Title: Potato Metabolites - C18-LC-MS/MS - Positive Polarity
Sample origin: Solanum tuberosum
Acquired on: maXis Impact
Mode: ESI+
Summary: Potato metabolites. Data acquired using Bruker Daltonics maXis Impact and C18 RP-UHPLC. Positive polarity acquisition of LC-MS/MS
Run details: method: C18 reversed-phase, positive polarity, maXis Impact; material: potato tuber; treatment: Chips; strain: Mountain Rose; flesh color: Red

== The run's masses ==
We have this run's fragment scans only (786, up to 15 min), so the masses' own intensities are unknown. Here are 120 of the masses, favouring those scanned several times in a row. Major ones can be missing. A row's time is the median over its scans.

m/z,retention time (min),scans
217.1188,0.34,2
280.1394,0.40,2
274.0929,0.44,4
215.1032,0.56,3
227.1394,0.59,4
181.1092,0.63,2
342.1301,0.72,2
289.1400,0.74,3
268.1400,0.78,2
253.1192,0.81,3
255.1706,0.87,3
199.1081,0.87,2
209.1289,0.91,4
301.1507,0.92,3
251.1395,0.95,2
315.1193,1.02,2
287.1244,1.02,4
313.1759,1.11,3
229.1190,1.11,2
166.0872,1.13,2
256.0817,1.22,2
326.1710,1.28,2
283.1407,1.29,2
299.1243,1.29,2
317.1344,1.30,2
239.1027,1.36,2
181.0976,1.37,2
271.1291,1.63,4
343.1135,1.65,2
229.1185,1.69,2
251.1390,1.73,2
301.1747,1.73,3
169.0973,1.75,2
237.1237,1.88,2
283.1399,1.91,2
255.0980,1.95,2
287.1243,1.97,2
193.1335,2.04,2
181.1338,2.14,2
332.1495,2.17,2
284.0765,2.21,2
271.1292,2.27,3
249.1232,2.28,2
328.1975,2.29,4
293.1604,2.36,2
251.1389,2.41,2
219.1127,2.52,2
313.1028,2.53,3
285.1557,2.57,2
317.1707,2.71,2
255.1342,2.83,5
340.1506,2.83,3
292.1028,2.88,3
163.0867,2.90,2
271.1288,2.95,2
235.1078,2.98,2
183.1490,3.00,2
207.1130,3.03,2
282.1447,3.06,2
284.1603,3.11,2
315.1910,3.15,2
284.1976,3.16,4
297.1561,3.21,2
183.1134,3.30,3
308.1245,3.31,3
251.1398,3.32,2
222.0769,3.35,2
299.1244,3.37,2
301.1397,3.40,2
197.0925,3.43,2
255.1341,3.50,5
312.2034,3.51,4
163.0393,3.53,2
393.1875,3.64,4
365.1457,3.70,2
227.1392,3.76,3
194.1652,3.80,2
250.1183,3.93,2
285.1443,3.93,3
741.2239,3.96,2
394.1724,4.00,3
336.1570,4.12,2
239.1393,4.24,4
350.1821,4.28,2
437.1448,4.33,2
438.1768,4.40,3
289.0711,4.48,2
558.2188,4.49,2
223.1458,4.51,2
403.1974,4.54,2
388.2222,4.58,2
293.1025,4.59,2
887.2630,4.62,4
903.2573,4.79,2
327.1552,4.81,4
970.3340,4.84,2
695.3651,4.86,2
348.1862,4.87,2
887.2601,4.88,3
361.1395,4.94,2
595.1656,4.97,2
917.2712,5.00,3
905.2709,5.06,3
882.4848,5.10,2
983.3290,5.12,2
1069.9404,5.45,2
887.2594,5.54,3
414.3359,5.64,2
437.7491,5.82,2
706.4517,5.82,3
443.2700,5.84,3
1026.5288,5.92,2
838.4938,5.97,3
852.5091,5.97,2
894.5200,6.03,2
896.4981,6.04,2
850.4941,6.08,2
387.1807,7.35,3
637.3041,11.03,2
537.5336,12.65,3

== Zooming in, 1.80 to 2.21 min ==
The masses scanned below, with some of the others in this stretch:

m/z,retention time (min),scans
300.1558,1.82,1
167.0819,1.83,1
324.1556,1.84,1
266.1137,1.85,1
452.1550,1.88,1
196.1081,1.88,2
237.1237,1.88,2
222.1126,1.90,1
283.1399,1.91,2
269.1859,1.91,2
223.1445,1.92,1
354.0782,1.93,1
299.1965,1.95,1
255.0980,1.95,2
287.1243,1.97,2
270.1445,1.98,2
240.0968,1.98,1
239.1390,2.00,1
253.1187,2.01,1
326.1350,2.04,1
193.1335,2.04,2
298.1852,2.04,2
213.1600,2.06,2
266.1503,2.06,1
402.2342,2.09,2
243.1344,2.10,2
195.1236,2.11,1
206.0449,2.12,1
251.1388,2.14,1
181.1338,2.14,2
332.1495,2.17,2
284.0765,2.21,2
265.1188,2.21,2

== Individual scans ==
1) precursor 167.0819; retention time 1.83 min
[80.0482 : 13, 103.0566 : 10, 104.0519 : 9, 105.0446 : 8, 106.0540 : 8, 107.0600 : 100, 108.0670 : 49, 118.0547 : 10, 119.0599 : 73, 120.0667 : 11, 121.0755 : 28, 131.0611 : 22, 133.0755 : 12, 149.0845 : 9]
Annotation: Ion C8H11N2O2+, likely [M+H]+ of C8H10N2O2; structure open.
Peaks:
- 80.0482 C5H6N+ (C3H5NO2 lost)
- 105.0446 C6H5N2+ (C2H6O2 lost)
- 107.0600 C6H7N2+ (C2H4O2 lost)
- 108.0670 C6H8N2+•
- 119.0599 C7H7N2+ (CH4O2 lost)
- 121.0755 C7H9N2+ (CH2O2 lost)
- 131.0611 C8H7N2+ (2 H2O lost)
Ranked candidates for C8H10N2O2 [M+H]+:
- [(7S)-7,8-dihydro-5H-pyrano[3,4-b]pyrazin-7-yl]methanol, OCC1Cc2nccnc2CO1: 12%
- 5,7,8,9-tetrahydrooxepino[3,4-b]pyrazin-8-ol, OC1COCc2nccnc2C1: 12%
- none of these: 76%

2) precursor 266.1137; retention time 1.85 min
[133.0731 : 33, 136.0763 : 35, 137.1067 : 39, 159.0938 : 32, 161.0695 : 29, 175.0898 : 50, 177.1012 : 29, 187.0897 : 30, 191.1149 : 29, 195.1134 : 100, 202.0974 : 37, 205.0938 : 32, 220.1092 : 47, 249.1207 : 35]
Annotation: Tentative composition C12H16N3O4+.

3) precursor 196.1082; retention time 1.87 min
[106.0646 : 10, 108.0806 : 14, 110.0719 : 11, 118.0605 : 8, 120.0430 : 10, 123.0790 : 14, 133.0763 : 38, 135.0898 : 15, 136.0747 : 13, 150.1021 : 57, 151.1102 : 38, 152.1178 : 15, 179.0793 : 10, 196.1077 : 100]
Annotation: Composition C9H14N3O2+; not identified further.
Peaks:
- 106.0646 C7H8N+ (C2H6N2O2 lost)
- 108.0806 C7H10N+ (C2H4N2O2 lost)
- 110.0719 C5H8N3+ (C4H6O2 lost)
- 118.0605 C3H8N3O2+ (C6H6 lost)
- 123.0790 C6H9N3+•
- 133.0763 C8H9N2+ (CH5NO2 lost)
- 136.0747 C8H10NO+ (CH4N2O lost)
- 150.1021 C8H12N3+ (CH2O2 lost)
- 151.1102 C8H13N3+•
- 152.1178 C8H14N3+ (CO2 lost)
- 196.1077 C9H14N3O2+ precursor

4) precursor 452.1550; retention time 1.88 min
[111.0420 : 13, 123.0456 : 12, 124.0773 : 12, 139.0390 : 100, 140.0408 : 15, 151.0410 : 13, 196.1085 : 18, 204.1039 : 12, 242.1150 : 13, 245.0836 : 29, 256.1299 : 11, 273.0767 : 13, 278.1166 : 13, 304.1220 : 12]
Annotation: Tentative composition C21H26NO10+.
Peaks:
- 139.0390 C7H7O3+
- 196.1085 C11H16O3+•
- 242.1150 C12H18O5+•
- 245.0836 C17H11NO+•
- 256.1299 C13H20O5+•
- 273.0767 C15H13O5+ (C6H13NO5 lost)
- 278.1166 C18H16NO2+

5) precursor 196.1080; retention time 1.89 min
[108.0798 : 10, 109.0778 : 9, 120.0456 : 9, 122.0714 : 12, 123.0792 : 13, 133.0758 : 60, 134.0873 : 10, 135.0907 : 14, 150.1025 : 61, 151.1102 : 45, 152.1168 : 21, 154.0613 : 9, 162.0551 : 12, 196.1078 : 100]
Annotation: Ion C9H14N3O2+, likely [M+H]+ of C9H13N3O2; structure open.
Peaks:
- 108.0798 C7H10N+ (C2H4N2O2 lost)
- 122.0714 C6H8N3+ (C3H6O2 lost)
- 133.0758 C8H9N2+ (CH5NO2 lost)
- 150.1025 C8H12N3+ (CH2O2 lost)
- 151.1102 C8H13N3+•
- 154.0613 C6H8N3O2+ (C3H6 lost)
- 196.1078 C9H14N3O2+ precursor

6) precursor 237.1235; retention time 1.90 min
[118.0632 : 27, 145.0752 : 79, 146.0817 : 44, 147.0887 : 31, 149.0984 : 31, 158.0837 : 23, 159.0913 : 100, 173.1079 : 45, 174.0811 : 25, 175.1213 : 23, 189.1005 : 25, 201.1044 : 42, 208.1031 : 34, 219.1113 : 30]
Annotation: Tentative composition C12H17N2O3+.
Peaks:
- 145.0752 C9H9N2+ (C3H8O3 lost)
- 146.0817 C6H12NO3+ (C6H5N lost)
- 158.0837 C10H10N2+•
- 159.0913 C10H11N2+ (C2H6O3 lost)
- 173.1079 C11H13N2+ (CH2O2 + H2O lost)
- 219.1113 C12H15N2O2+ (H2O lost)

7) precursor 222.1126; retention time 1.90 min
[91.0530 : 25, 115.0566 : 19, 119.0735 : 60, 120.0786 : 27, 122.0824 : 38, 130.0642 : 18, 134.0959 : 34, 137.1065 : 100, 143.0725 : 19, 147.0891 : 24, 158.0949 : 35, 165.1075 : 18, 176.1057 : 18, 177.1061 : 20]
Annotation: Ion C12H16NO3+, likely [M+H]+ of C12H15NO3; structure open.

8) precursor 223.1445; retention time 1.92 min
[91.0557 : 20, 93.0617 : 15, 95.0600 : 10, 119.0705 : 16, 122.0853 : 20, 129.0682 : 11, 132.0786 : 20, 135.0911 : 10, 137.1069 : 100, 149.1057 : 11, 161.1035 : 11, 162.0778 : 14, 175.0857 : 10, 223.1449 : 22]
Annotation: Tentative composition C12H19N2O2+.

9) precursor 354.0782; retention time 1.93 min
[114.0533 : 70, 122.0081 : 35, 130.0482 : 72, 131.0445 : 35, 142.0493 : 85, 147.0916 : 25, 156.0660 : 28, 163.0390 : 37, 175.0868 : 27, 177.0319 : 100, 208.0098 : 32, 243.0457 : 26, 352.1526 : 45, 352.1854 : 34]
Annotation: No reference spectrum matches. Formula: undetermined. Fragments with one fitting formula: 156.0660 C7H10NO3+, 142.0493 C6H8NO3+.

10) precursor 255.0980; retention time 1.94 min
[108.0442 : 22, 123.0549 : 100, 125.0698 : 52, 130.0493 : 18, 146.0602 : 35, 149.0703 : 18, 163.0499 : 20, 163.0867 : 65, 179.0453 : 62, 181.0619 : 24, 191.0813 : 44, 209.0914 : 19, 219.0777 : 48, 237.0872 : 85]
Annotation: Tentative composition C11H15N2O5+.
Peaks:
- 108.0442 C6H6NO+ (C5H9NO4 lost)
- 123.0549 C6H7N2O+ (C5H8O4 lost)
- 125.0698 C6H9N2O+ (C5H6O4 lost)
- 130.0493 C5H8NO3+ (C6H7NO2 lost)
- 146.0602 C9H8NO+ (C2H7NO4 lost)
- 149.0703 C8H9N2O+ (C3H6O4 lost)
- 163.0499 C8H7N2O2+ (C3H8O3 lost)
- 163.0867 C9H11N2O+ (C2H4O4 lost)
- 179.0453 C8H7N2O3+ (C3H8O2 lost)
- 181.0619 C8H9N2O3+ (C3H6O2 lost)
- 191.0813 C10H11N2O2+ (CH2O2 + H2O lost)
- 209.0914 C10H13N2O3+ (CH2O2 lost)
- 219.0777 C11H11N2O3+ (2 H2O lost)
- 237.0872 C11H13N2O4+ (H2O lost)

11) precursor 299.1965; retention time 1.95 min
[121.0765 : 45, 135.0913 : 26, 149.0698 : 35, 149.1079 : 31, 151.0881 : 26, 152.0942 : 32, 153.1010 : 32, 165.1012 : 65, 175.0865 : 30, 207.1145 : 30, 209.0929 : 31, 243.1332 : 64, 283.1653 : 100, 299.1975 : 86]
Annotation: Tentative composition C15H27N2O4+.
Peaks:
- 121.0765 C7H9N2+ (C8H18O4 lost)
- 149.0698 C8H9N2O+
- 149.1079 C9H13N2+ (C6H14O4 lost)
- 152.0942 C8H12N2O+•
- 153.1010 C8H13N2O+ (C7H14O3 lost)
- 165.1012 C9H13N2O+ (C6H14O3 lost)
- 243.1332 C11H19N2O4+ (C4H8 lost)
- 283.1653 C14H23N2O4+ (CH4 lost)
- 299.1975 C15H27N2O4+ precursor

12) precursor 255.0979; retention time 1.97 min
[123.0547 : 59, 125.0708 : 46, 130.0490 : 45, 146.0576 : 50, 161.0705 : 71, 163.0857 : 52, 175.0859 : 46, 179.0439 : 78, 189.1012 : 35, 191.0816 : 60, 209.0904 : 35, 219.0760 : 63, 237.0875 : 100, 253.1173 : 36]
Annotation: Tentative composition C11H15N2O5+.
Peaks:
- 123.0547 C6H7N2O+ (C5H8O4 lost)
- 125.0708 C6H9N2O+ (C5H6O4 lost)
- 130.0490 C5H8NO3+ (C6H7NO2 lost)
- 161.0705 C9H9N2O+ (C2H6O4 lost)
- 163.0857 C9H11N2O+ (C2H4O4 lost)
- 175.0859 C10H11N2O+ (CH4O4 lost)
- 179.0439 C8H7N2O3+ (C3H8O2 lost)
- 191.0816 C10H11N2O2+ (CH2O2 + H2O lost)
- 209.0904 C10H13N2O3+ (CH2O2 lost)
- 219.0760 C11H11N2O3+ (2 H2O lost)
- 237.0875 C11H13N2O4+ (H2O lost)

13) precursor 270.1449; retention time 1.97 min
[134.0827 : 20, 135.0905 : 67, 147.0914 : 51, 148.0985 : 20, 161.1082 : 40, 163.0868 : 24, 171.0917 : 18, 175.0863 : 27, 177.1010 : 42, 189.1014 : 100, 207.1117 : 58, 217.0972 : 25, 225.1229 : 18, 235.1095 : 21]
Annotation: Tentative composition C12H20N3O4+.
Peaks:
- 134.0827 C8H10N2+•
- 148.0985 C9H12N2+•
- 161.1082 C10H13N2+ (C2H7NO4 lost)
- 163.0868 C9H11N2O+ (C3H9NO3 lost)
- 171.0917 C11H11N2+
- 175.0863 C10H11N2O+
- 177.1010 C10H13N2O+ (C2H7NO3 lost)
- 189.1014 C11H13N2O+
- 207.1117 C11H15N2O2+ (CH5NO2 lost)
- 217.0972 C12H13N2O2+ (2 H2O + NH3 lost)
- 225.1229 C11H17N2O3+ (CH3NO lost)

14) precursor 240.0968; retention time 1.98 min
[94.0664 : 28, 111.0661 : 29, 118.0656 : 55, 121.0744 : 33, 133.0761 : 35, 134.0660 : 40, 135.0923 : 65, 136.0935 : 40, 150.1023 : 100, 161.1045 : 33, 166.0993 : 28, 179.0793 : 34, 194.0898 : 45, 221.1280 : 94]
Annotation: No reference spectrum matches. Formula: undetermined.

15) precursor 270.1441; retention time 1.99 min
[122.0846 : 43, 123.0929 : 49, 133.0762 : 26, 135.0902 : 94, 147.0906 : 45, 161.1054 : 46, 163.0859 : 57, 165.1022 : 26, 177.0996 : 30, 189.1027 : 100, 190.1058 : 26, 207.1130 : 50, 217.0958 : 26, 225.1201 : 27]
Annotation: Tentative composition C12H20N3O4+.
Peaks:
- 122.0846 C7H10N2+•
- 133.0762 C8H9N2+ (C4H11NO4 lost)
- 163.0859 C9H11N2O+ (C3H9NO3 lost)
- 165.1022 C9H13N2O+ (C3H7NO3 lost)
- 189.1027 C11H13N2O+
- 207.1130 C11H15N2O2+ (CH5NO2 lost)
- 217.0958 C12H13N2O2+ (2 H2O + NH3 lost)

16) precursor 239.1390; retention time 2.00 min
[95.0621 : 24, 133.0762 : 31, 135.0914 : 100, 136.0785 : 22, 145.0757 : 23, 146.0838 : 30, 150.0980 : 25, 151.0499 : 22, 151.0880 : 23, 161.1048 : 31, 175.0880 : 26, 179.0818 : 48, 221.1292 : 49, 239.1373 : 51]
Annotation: Ion C12H19N2O3+, likely [M+H]+ of C12H18N2O3; structure open.
Peaks:
- 133.0762 C8H9N2+ (C4H10O3 lost)
- 145.0757 C9H9N2+
- 146.0838 C9H10N2+•
- 151.0499 C7H7N2O2+ (C5H12O lost)
- 179.0818 C9H11N2O2+ (C3H8O lost)
- 221.1292 C12H17N2O2+ (H2O lost)
- 239.1373 C12H19N2O3+ precursor
Ranked candidates for C12H18N2O3 [M+H]+:
- N-[3-[bis(2-hydroxyethyl)amino]phenyl]acetamide, CC(=O)Nc1cccc(N(CCO)CCO)c1: 20%
- CC(C)Cc1cnc(CC(C)C(=O)O)c(=O)[nH]1 (in silico): 3%
- none of these: 77%

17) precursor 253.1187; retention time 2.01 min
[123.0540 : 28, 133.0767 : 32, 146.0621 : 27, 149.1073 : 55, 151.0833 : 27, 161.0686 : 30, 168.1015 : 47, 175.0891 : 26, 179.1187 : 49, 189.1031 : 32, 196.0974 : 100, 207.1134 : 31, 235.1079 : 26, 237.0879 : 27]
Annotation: Ion C12H17N2O4+, likely [M+H]+ of C12H16N2O4; structure open.
Peaks:
- 123.0540 C6H7N2O+ (C6H10O3 lost)
- 133.0767 C8H9N2+ (C4H8O4 lost)
- 149.1073 C9H13N2+ (C3H4O4 lost)
- 168.1015 C9H14NO2+ (C3H3NO2 lost)
- 179.1187 C10H15N2O+ (C2H2O3 lost)
- 189.1031 C11H13N2O+ (CH2O2 + H2O lost)
- 196.0974 C10H14NO3+ (C2H3NO lost)
- 207.1134 C11H15N2O2+ (CH2O2 lost)
- 235.1079 C12H15N2O3+ (H2O lost)
- 237.0879 C11H13N2O4+ (CH4 lost)
Ranked candidates for C12H16N2O4 [M+H]+:
- 3-ethyl-2,5-pyrazinedipropanoic acid, CCc1nc(CCC(=O)O)cnc1CCC(=O)O: 20%
- OCC1OCCc2nc3c(nc21)CCOC3CO: 7%
- none of these: 73%

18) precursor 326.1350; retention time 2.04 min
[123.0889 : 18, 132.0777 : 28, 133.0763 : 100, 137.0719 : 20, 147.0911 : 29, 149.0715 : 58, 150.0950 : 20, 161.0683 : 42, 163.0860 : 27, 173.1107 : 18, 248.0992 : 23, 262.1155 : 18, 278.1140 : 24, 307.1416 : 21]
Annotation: Tentative composition C14H20N3O6+. This scan alone may not settle the call.
Peaks:
- 133.0763 C8H9N2+ (C6H11NO6 lost)
- 137.0719 C7H9N2O+ (C7H11NO5 lost)
- 149.0715 C8H9N2O+ (C6H11NO5 lost)
- 163.0860 C9H11N2O+ (C5H9NO5 lost)
- 278.1140 C13H16N3O4+ (CH4O2 lost)

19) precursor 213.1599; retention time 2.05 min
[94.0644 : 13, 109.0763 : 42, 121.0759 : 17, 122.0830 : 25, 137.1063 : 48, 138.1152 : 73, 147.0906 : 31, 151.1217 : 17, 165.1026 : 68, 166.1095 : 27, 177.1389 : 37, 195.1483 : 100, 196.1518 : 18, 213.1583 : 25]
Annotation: Composition C11H21N2O2+; not identified further. Class: Azoles.
Peaks:
- 94.0644 C6H8N+ (C5H13NO2 lost)
- 109.0763 C6H9N2+ (C5H12O2 lost)
- 122.0830 C7H10N2+•
- 137.1063 C8H13N2+ (C3H8O2 lost)
- 151.1217 C9H15N2+ (C2H6O2 lost)
- 165.1026 C9H13N2O+
- 166.1095 C9H14N2O+•
- 177.1389 C11H17N2+ (2 H2O lost)
- 195.1483 C11H19N2O+ (H2O lost)
- 213.1583 C11H21N2O2+ precursor

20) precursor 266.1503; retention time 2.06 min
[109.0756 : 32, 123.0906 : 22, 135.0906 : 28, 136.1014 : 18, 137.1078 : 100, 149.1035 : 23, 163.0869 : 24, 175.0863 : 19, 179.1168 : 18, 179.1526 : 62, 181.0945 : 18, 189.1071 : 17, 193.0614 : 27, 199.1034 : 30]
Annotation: Tentative composition C13H20N3O3+.
Peaks:
- 109.0756 C6H9N2+ (C7H11NO3 lost)
- 123.0906 C7H11N2+ (C6H9NO3 lost)
- 137.1078 C8H13N2+ (C5H7NO3 lost)
- 163.0869 C9H11N2O+ (C4H9NO2 lost)
- 175.0863 C10H11N2O+ (C3H9NO2 lost)
- 179.1168 C10H15N2O+ (C3H5NO2 lost)
- 193.0614 C9H9N2O3+ (C4H11N lost)

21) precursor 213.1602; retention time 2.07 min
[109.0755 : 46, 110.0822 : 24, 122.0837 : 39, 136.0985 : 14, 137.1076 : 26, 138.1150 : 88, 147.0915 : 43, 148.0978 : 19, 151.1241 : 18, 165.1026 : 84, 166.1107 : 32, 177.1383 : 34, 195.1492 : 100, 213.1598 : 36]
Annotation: Composition C11H21N2O2+; not identified further. Class: Azoles.
Peaks:
- 109.0755 C6H9N2+ (C5H12O2 lost)
- 122.0837 C7H10N2+•
- 136.0985 C8H12N2+•
- 137.1076 C8H13N2+ (C3H8O2 lost)
- 151.1241 C9H15N2+ (C2H6O2 lost)
- 165.1026 C9H13N2O+
- 166.1107 C9H14N2O+•
- 177.1383 C11H17N2+ (2 H2O lost)
- 195.1492 C11H19N2O+ (H2O lost)
- 213.1598 C11H21N2O2+ precursor

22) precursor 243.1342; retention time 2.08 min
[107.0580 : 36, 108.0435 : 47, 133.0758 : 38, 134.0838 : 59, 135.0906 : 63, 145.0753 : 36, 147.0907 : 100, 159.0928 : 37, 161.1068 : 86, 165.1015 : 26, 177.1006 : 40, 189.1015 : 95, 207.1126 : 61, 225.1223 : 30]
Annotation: Ion C11H19N2O4+, likely [M+H]+ of C11H18N2O4; structure open. Class: Diazines.
Peaks:
- 108.0435 C6H6NO+ (C5H13NO3 lost)
- 133.0758 C8H9N2+
- 134.0838 C8H10N2+•
- 145.0753 C9H9N2+
- 159.0928 C10H11N2+
- 161.1068 C10H13N2+
- 165.1015 C9H13N2O+ (C2H6O3 lost)
- 189.1015 C11H13N2O+ (3 H2O lost)
- 207.1126 C11H15N2O2+ (2 H2O lost)
- 225.1223 C11H17N2O3+ (H2O lost)

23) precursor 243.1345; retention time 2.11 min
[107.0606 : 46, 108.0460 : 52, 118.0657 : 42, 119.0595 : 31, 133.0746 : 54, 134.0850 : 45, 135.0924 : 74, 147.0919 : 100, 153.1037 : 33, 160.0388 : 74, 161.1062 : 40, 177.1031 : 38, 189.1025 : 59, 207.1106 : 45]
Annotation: Ion C11H19N2O4+, likely [M+H]+ of C11H18N2O4; structure open.
Peaks:
- 107.0606 C6H7N2+ (C5H12O4 lost)
- 118.0657 C8H8N+
- 119.0595 C7H7N2+
- 134.0850 C8H10N2+•
- 161.1062 C10H13N2+
- 177.1031 C10H13N2O+
- 189.1025 C11H13N2O+ (3 H2O lost)

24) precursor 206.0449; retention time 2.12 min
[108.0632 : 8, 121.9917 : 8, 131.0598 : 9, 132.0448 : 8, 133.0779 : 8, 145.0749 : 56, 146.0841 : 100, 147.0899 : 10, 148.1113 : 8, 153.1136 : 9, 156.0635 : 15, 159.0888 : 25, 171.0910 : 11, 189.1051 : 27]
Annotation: Composition C10H8NO4+; not identified further. This scan alone may not settle the call. Much of the strong signal is not assigned to this ion.

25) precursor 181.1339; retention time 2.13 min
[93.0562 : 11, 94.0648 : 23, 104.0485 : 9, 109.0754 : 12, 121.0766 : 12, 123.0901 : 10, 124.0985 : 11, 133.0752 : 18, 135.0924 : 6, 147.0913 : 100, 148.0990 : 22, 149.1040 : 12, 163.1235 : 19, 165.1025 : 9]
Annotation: Ion C10H17N2O+, likely [M+H]+ of C10H16N2O; structure open.
Peaks:
- 93.0562 C6H7N+•
- 94.0648 C6H8N+ (C4H9NO lost)
- 104.0485 C7H6N+
- 109.0754 C6H9N2+ (C4H8O lost)
- 121.0766 C7H9N2+ (C3H8O lost)
- 133.0752 C8H9N2+
- 148.0990 C9H12N2+•
- 163.1235 C10H15N2+ (H2O lost)
- 165.1025 C9H13N2O+ (CH4 lost)

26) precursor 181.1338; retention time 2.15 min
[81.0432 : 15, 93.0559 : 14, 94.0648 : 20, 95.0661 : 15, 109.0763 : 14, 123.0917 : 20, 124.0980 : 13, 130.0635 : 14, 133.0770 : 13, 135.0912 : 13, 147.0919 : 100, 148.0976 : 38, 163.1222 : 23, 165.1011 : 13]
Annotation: Ion C10H17N2O+, likely [M+H]+ of C10H16N2O; structure open.
Peaks:
- 94.0648 C6H8N+ (C4H9NO lost)
- 109.0763 C6H9N2+ (C4H8O lost)
- 123.0917 C7H11N2+ (C3H6O lost)
- 133.0770 C8H9N2+
- 163.1222 C10H15N2+ (H2O lost)
- 165.1011 C9H13N2O+ (CH4 lost)

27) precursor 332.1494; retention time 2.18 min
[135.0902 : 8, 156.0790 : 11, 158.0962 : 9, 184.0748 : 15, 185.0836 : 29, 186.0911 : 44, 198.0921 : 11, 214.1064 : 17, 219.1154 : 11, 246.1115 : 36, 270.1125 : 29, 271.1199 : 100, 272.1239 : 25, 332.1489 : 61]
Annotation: Ion C18H22NO5+, likely [M+H]+ of C18H21NO5; structure open.
Peaks:
- 158.0962 C11H12N+ (C7H10O5 lost)
- 184.0748 C12H10NO+ (C6H12O4 lost)
- 185.0836 C12H11NO+•
- 186.0911 C12H12NO+ (C6H10O4 lost)
- 198.0921 C13H12NO+ (C5H10O4 lost)
- 214.1064 C10H16NO4+ (C8H6O lost)
- 219.1154 C17H15+
- 246.1115 C14H16NO3+ (C4H6O2 lost)
- 270.1125 C16H16NO3+ (C2H6O2 lost)
- 271.1199 C16H17NO3+•
- 332.1489 C18H22NO5+ precursor

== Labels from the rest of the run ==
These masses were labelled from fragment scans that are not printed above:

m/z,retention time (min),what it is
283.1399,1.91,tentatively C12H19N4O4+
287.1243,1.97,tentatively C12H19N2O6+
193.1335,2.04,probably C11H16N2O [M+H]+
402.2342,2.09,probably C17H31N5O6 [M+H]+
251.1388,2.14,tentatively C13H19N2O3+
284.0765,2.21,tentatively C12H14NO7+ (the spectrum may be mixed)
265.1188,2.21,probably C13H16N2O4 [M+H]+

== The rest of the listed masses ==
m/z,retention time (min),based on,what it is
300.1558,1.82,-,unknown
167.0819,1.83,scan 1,probably C8H10N2O2 [M+H]+
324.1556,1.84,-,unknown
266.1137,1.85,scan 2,tentatively C12H16N3O4+
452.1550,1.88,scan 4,tentatively C21H26NO10+
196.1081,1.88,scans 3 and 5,probably C9H13N3O2 [M+H]+
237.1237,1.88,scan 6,tentatively C12H17N2O3+
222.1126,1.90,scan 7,probably C12H15NO3 [M+H]+
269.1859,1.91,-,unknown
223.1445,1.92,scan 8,tentatively C12H19N2O2+
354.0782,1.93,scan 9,unknown
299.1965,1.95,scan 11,tentatively C15H27N2O4+
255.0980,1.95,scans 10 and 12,tentatively C11H15N2O5+
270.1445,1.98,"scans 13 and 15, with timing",probably [M+NH4]+ of the molecule that gives 253.1187 (C12H16N2O4)
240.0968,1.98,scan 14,unknown
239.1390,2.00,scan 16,probably C12H18N2O3 [M+H]+
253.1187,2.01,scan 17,probably C12H16N2O4 [M+H]+
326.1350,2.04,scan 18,tentatively C14H20N3O6+
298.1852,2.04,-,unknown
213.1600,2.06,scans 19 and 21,C11H21N2O2+
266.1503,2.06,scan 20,tentatively C13H20N3O3+
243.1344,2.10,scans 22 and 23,probably C11H18N2O4 [M+H]+
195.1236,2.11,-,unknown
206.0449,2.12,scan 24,probably C10H8NO4+ (the spectrum may be mixed)
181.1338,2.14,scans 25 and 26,probably C10H16N2O [M+H]+
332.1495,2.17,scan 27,probably C18H21NO5 [M+H]+

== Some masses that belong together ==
- At 2.01 min, 2 masses probably come from one molecule, C12H16N2O4: 253.1187 [M+H]+ and 270.1445 [M+NH4]+.